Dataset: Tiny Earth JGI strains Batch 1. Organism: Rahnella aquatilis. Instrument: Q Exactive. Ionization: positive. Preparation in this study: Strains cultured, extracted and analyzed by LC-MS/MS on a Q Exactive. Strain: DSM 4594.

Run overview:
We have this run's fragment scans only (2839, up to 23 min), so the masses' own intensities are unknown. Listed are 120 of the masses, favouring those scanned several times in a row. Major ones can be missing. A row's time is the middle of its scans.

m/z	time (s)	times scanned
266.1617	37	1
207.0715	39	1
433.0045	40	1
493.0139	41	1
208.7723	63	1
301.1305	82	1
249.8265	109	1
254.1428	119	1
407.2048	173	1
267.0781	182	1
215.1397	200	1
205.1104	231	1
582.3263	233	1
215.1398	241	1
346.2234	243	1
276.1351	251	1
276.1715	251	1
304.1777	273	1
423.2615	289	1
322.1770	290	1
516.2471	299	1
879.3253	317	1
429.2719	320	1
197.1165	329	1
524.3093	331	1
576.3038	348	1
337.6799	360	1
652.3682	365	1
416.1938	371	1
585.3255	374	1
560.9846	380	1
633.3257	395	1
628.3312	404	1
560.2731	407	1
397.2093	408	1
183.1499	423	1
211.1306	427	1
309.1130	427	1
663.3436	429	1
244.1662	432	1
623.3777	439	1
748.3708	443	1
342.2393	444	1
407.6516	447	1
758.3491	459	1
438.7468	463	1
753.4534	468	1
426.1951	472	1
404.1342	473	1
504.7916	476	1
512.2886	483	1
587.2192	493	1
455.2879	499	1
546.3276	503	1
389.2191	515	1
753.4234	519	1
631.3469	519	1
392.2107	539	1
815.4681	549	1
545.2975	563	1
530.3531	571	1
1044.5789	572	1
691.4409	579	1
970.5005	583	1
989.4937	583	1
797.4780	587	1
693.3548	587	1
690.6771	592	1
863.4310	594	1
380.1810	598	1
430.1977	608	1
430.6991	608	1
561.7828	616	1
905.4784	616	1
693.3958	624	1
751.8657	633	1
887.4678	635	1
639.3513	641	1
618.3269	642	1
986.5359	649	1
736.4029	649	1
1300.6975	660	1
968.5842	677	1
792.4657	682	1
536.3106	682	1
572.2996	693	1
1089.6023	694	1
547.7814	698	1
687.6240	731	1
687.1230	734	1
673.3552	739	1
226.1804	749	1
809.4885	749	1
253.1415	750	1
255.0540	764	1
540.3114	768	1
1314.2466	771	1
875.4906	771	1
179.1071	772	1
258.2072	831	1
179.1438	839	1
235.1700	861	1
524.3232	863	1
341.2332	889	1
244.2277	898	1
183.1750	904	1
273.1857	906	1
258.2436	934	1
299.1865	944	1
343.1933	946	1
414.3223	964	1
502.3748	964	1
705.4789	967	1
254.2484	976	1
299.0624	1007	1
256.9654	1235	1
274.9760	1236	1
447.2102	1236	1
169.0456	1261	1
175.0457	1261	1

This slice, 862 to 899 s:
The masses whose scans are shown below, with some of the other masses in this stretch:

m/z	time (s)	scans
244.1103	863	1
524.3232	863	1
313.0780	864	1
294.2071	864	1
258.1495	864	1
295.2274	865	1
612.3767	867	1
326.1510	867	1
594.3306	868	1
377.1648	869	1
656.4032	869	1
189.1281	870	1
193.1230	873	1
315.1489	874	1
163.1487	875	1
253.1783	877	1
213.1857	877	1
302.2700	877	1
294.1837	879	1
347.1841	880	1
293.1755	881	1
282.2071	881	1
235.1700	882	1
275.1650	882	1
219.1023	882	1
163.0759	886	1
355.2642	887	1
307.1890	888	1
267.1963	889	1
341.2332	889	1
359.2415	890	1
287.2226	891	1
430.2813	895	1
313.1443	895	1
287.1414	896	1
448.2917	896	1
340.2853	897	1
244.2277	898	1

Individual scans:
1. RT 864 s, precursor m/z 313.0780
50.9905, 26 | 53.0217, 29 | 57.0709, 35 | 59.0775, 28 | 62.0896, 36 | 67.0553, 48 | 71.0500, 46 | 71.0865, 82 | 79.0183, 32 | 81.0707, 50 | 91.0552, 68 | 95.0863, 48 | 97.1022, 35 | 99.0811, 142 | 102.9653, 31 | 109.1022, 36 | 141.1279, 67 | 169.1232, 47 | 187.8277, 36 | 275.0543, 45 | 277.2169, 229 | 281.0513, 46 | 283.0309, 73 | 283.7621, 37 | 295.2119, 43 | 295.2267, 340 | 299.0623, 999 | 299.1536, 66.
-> Reads as siloxane background ion. This scan alone may not settle the call.

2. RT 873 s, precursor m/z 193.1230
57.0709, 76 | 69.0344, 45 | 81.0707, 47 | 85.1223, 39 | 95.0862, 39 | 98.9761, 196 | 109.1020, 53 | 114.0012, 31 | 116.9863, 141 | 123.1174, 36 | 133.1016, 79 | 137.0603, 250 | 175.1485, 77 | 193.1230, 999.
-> The ion is C12H17O2+. May be an in-source fragment.
Assigned peaks:
193.1230 precursor
137.0603 C8H9O2+ (C4H8 lost)
133.1016 C10H13+ (C2H4O2 lost)
123.1174 C9H15+ (C3H2O2 lost)
109.1020 C8H13+ (C4H4O2 lost)
95.0862 C7H11+ (C5H6O2 lost)
81.0707 C6H9+
69.0344 C4H5O+
57.0709 C4H9+

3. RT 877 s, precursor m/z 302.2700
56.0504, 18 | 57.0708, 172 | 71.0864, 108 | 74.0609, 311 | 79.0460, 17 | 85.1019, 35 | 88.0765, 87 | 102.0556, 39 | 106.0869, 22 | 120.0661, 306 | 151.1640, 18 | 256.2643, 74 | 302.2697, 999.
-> Likely formula C17H35NO3 ([M+H]+, ion C17H36NO3+).
Assigned peaks:
302.2697 precursor
256.2643 C16H34NO+ (CH2O2 lost)
120.0661 C4H10NO3+
106.0869 C4H12NO2+
102.0556 C4H8NO2+
88.0765 C4H10NO+
85.1019 C6H13+
74.0609 C3H8NO+
71.0864 C5H11+
57.0708 C4H9+
56.0504 C3H6N+

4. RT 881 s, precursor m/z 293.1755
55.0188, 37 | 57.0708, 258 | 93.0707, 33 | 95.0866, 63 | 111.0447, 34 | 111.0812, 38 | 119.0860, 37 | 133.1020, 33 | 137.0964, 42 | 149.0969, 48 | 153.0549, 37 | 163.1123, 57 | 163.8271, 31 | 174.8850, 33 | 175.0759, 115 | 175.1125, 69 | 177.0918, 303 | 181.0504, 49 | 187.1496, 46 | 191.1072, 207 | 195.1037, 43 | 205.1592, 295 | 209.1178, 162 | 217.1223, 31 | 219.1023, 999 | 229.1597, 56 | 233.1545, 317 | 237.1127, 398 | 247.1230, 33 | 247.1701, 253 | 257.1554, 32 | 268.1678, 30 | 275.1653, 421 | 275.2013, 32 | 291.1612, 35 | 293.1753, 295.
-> The ion is C17H25O4+.
Assigned peaks:
293.1753 precursor
275.1653 C17H23O3+ (H2O lost)
247.1701 C16H23O2+ (CH2O2 lost)
237.1127 C13H17O4+ (C4H8 lost)
233.1545 C15H21O2+ (C2H4O2 lost)
229.1597 C16H21O+ (CH2O2 + H2O lost)
219.1023 C13H15O3+ (C4H10O lost)
209.1178 C12H17O3+ (C5H8O lost)
205.1592 C14H21O+ (C3H4O3 lost)
191.1072 C12H15O2+
187.1496 C14H19+
181.0504 C9H9O4+
177.0918 C11H13O2+
175.1125 C12H15O+
175.0759 C11H11O2+
163.1123 C11H15O+
149.0969 C10H13O+
137.0964 C9H13O+
95.0866 C7H11+
57.0708 C4H9+

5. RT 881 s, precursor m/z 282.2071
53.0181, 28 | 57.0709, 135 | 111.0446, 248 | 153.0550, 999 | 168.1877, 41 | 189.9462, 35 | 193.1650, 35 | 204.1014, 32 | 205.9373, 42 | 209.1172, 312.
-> Likely formula C16H24O3 ([M+NH4]+, ion C16H28NO3+).
Chance of each structure for C16H24O3 [M+NH4]+:
0.13 (3,5-ditert-butyl-4-hydroxyphenyl) acetate, CC(=O)Oc1cc(C(C)(C)C)c(O)c(C(C)(C)C)c1
0.87 something else
Assigned peaks:
209.1172 C12H17O3+ (C4H11N lost)
153.0550 C8H9O3+
111.0446 C6H7O2+
57.0709 C4H9+

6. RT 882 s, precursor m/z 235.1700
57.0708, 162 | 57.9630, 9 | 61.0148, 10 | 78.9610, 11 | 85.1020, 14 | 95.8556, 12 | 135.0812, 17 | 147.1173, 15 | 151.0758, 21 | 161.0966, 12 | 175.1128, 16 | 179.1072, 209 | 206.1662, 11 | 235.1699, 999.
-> Likely formula C15H22O2 ([M+H]+, ion C15H23O2+). Class: Prenol lipids.
Assigned peaks:
235.1699 precursor
179.1072 C11H15O2+ (C4H8 lost)
175.1128 C12H15O+ (C3H8O lost)
161.0966 C11H13O+ (C4H10O lost)
151.0758 C9H11O2+ (C6H12 lost)
147.1173 C11H15+ (C4H8O2 lost)
135.0812 C9H11O+
85.1020 C6H13+
57.0708 C4H9+

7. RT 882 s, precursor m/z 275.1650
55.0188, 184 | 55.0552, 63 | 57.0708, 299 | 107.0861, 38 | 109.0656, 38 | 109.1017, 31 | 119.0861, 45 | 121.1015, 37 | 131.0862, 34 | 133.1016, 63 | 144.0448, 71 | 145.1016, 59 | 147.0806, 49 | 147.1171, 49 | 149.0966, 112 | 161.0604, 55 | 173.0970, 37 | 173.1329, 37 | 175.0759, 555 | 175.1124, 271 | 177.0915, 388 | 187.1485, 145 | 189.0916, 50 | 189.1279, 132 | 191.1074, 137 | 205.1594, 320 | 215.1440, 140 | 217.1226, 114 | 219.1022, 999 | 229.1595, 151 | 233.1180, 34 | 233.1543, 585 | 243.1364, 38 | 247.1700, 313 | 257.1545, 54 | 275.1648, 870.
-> The ion is C17H23O3+.
Assigned peaks:
275.1648 precursor
257.1545 C17H21O2+ (H2O lost)
247.1700 C16H23O2+ (CO lost)
233.1543 C15H21O2+ (C2H2O lost)
229.1595 C16H21O+ (CH2O2 lost)
219.1022 C13H15O3+ (C4H8 lost)
217.1226 C14H17O2+ (C3H6O lost)
215.1440 C15H19O+ (C2H4O2 lost)
205.1594 C14H21O+ (C3H2O2 lost)
191.1074 C12H15O2+ (C5H8O lost)
189.1279 C13H17O+ (C4H6O2 lost)
189.0916 C12H13O2+ (C5H10O lost)
187.1485 C14H19+ (C3H4O3 lost)
177.0915 C11H13O2+ (C6H10O lost)
175.1124 C12H15O+
175.0759 C11H11O2+
161.0604 C10H9O2+
149.0966 C10H13O+
147.1171 C11H15+
147.0806 C10H11O+
145.1016 C11H13+
133.1016 C10H13+
119.0861 C9H11+
57.0708 C4H9+
55.0552 C4H7+
55.0188 C3H3O+

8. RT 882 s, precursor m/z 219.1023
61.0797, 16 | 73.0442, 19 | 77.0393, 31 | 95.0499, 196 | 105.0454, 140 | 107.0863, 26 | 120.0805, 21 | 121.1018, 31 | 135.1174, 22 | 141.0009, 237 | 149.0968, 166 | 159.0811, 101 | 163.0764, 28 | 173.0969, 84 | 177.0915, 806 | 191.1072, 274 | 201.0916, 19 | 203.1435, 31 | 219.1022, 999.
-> The ion is C13H15O3+.
Assigned peaks:
219.1022 precursor
191.1072 C12H15O2+ (CO lost)
177.0915 C11H13O2+ (C2H2O lost)
173.0969 C12H13O+ (CH2O2 lost)
159.0811 C11H11O+ (C2H4O2 lost)
149.0968 C10H13O+ (C3H2O2 lost)
95.0499 C6H7O+

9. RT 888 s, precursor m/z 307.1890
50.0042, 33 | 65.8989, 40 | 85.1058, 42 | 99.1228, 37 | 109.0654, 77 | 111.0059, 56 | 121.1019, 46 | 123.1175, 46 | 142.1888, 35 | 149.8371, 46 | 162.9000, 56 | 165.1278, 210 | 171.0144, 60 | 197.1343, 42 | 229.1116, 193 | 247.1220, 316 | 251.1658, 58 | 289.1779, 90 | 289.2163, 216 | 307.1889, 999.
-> The ion is C16H28NaO4+. This ion alone may not settle the call.

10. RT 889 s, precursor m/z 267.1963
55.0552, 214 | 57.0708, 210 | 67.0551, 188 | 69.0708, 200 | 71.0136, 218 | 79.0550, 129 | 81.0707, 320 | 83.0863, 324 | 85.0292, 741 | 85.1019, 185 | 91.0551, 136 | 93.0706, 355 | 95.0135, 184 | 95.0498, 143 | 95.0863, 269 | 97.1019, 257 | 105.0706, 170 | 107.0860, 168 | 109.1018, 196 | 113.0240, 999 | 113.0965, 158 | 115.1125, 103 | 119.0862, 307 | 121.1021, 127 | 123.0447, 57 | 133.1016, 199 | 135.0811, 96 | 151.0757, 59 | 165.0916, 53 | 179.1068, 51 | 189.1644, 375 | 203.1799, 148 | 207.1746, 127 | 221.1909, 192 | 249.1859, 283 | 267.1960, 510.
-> The ion is C16H27O3+.
Assigned peaks:
267.1960 precursor
249.1859 C16H25O2+ (H2O lost)
221.1909 C15H25O+ (CH2O2 lost)
207.1746 C14H23O+ (C2H4O2 lost)
203.1799 C15H23+ (CH2O2 + H2O lost)
189.1644 C14H21+ (C2H6O3 lost)
179.1068 C11H15O2+ (C5H12O lost)
165.0916 C10H13O2+
151.0757 C9H11O2+
135.0811 C9H11O+
133.1016 C10H13+
123.0447 C7H7O2+
121.1021 C9H13+
119.0862 C9H11+
115.1125 C7H15O+
113.0965 C7H13O+
113.0240 C5H5O3+
109.1018 C8H13+
107.0860 C8H11+
105.0706 C8H9+
97.1019 C7H13+
95.0863 C7H11+
95.0498 C6H7O+
95.0135 C5H3O2+
93.0706 C7H9+
91.0551 C7H7+
85.1019 C6H13+
85.0292 C4H5O2+
83.0863 C6H11+
81.0707 C6H9+
79.0550 C6H7+
71.0136 C3H3O2+
69.0708 C5H9+
67.0551 C5H7+
57.0708 C4H9+
55.0552 C4H7+

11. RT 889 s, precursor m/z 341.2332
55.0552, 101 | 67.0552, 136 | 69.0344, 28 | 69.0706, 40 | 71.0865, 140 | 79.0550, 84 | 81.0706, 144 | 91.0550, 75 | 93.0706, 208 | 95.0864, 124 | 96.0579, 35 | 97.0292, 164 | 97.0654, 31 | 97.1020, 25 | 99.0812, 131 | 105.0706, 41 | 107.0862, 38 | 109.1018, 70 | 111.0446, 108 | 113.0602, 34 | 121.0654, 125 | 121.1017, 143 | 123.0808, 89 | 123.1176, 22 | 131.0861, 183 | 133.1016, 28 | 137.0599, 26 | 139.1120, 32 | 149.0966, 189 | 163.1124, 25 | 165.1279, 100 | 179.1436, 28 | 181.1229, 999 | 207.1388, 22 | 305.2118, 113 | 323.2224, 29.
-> The ion is C19H33O5+.
Assigned peaks:
305.2118 C19H29O3+ (2 H2O lost)
181.1229 C11H17O2+
165.1279 C11H17O+
149.0966 C10H13O+
131.0861 C10H11+
123.0808 C8H11O+
121.1017 C9H13+
121.0654 C8H9O+
111.0446 C6H7O2+
109.1018 C8H13+
105.0706 C8H9+
99.0812 C6H11O+
97.0292 C5H5O2+
95.0864 C7H11+
93.0706 C7H9+
91.0550 C7H7+
81.0706 C6H9+
79.0550 C6H7+
71.0865 C5H11+
67.0552 C5H7+
55.0552 C4H7+

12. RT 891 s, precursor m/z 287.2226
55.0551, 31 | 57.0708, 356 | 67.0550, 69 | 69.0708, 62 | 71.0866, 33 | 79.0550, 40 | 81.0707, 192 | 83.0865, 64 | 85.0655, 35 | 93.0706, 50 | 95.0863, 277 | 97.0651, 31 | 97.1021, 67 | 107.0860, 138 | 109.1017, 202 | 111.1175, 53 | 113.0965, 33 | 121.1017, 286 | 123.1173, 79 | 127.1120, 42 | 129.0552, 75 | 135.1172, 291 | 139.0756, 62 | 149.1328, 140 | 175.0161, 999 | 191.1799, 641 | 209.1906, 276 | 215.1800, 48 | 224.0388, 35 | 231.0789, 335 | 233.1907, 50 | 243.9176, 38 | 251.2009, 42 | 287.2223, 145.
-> Tentative composition C16H31O4+.
Assigned peaks:
287.2223 precursor
251.2009 C16H27O2+ (2 H2O lost)
233.1907 C16H25O+ (3 H2O lost)
215.1800 C16H23+
209.1906 C14H25O+ (C2H6O3 lost)
191.1799 C14H23+
149.1328 C11H17+
139.0756 C8H11O2+
135.1172 C10H15+
129.0552 C6H9O3+
127.1120 C8H15O+
123.1173 C9H15+
121.1017 C9H13+
111.1175 C8H15+
109.1017 C8H13+
107.0860 C8H11+
97.1021 C7H13+
95.0863 C7H11+
93.0706 C7H9+
83.0865 C6H11+
81.0707 C6H9+
79.0550 C6H7+
69.0708 C5H9+
67.0550 C5H7+
57.0708 C4H9+

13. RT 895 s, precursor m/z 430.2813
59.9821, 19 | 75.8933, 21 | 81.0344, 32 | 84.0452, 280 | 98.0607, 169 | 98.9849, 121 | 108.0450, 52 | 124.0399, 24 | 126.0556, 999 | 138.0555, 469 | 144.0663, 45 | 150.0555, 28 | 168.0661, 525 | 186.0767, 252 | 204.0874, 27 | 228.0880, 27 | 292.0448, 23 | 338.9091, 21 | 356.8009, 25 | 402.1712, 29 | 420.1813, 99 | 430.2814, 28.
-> The ion is C22H40NO7+.
Chance of each structure for C22H41NO8 [M+H-H2O]+:
0.09 CCCCCCCCCCCC(O)CC(=O)OC1C(O)C(CO)OC(O)C1NC(C)=O
0.91 something else
Assigned peaks:
430.2814 precursor
186.0767 C8H12NO4+
168.0661 C8H10NO3+
144.0663 C6H10NO3+
138.0555 C7H8NO2+
126.0556 C6H8NO2+
108.0450 C6H6NO+
98.0607 C5H8NO+
84.0452 C4H6NO+

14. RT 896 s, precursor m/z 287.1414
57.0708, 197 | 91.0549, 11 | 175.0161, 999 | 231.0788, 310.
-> Likely formula C14H23O4P ([M+H]+, ion C14H24O4P+).
Assigned peaks:
231.0788 C10H16O4P+ (C4H8 lost)
175.0161 C6H8O4P+
57.0708 C4H9+

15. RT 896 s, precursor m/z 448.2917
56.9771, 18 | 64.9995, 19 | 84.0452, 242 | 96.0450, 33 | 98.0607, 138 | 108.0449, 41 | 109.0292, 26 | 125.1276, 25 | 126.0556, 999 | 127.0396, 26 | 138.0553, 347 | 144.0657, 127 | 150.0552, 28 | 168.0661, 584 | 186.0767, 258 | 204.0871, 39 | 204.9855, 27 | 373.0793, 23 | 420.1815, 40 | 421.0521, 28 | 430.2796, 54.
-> Likely formula C22H41NO8 ([M+H]+, ion C22H42NO8+).
Chance of each structure for C22H41NO8 [M+H]+:
0.09 CC(=O)N(C(=O)CCCCCCCCCCCCCO)C1C(O)OC(CO)C(O)C1O (in silico)
0.05 CCCCCCCCCCCC(O)CC(=O)C1(O)OC(CO)C(O)C(O)C1NC(C)=O
0.05 CCCCCCCCCCCC(O)CC(=O)OC1OC(CO)C(O)C(O)C1NC(C)=O
0.81 something else
Assigned peaks:
186.0767 C8H12NO4+
168.0661 C8H10NO3+
144.0657 C6H10NO3+
138.0553 C7H8NO2+
126.0556 C6H8NO2+
108.0449 C6H6NO+
98.0607 C5H8NO+
84.0452 C4H6NO+

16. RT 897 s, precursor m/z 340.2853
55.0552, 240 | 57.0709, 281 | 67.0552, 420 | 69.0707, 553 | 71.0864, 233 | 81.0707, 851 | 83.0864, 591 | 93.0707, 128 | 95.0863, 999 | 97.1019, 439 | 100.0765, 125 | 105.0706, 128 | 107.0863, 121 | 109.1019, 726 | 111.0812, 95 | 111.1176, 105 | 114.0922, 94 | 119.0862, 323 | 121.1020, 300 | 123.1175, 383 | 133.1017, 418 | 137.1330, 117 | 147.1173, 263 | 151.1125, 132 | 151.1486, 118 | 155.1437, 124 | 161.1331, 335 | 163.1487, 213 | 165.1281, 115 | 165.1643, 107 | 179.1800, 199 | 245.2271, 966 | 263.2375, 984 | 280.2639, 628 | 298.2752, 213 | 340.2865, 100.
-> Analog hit: Nephromopsic acid | CCCCCCCCCCCCCC1OC(=O)C(C)C1C(=O)O | [M+CH3CN+H]+ | delta -27.9949 | -CO. 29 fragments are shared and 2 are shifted. That gives C18H34O3 ([M+CH3CN+H]+). The link is tentative.
Assigned peaks:
340.2865 precursor
263.2375 C18H31O+ (C2H7NO2 lost)
245.2271 C18H29+
161.1331 C12H17+
151.1486 C11H19+
151.1125 C10H15O+
147.1173 C11H15+
137.1330 C10H17+
133.1017 C10H13+
123.1175 C9H15+
121.1020 C9H13+
119.0862 C9H11+
111.1176 C8H15+
109.1019 C8H13+
107.0863 C8H11+
105.0706 C8H9+
97.1019 C7H13+
95.0863 C7H11+
93.0707 C7H9+
83.0864 C6H11+
81.0707 C6H9+
71.0864 C5H11+
69.0707 C5H9+
67.0552 C5H7+
57.0709 C4H9+
55.0552 C4H7+

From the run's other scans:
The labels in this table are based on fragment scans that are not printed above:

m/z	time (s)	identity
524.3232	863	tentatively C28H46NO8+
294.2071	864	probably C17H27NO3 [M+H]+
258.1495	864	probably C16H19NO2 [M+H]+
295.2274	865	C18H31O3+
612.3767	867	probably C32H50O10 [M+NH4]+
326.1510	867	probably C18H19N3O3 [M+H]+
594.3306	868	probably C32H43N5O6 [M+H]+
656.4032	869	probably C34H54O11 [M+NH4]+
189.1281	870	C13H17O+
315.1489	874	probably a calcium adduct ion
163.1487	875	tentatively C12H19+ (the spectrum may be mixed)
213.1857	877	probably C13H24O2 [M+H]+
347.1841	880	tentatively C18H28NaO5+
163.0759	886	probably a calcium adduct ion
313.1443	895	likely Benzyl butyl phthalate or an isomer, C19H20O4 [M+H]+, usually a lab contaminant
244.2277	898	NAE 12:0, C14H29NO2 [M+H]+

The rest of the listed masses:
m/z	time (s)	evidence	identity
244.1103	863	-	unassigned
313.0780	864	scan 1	probably a siloxane background ion
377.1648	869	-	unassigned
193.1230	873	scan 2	C12H17O2+
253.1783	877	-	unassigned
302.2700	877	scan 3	probably C17H35NO3 [M+H]+
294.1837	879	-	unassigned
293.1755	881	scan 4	C17H25O4+
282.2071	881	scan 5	probably C16H24O3 [M+NH4]+
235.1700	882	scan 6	probably C15H22O2 [M+H]+
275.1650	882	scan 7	C17H23O3+
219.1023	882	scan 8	C13H15O3+
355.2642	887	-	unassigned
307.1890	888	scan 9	probably C16H28NaO4+
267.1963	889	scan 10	C16H27O3+
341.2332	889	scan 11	C19H33O5+
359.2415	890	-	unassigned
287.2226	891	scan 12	tentatively C16H31O4+
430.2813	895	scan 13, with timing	probably [M+H-H2O]+ of the molecule that gives 448.2917 (C22H41NO8)
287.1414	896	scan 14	probably C14H23O4P [M+H]+
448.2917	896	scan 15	probably C22H41NO8 [M+H]+
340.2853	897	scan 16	probably C18H34O3 [M+CH3CN+H]+

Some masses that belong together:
- At 896 s, 2 masses probably come from one molecule, C22H41NO8: 448.2917 [M+H]+ and 430.2813 [M+H-H2O]+.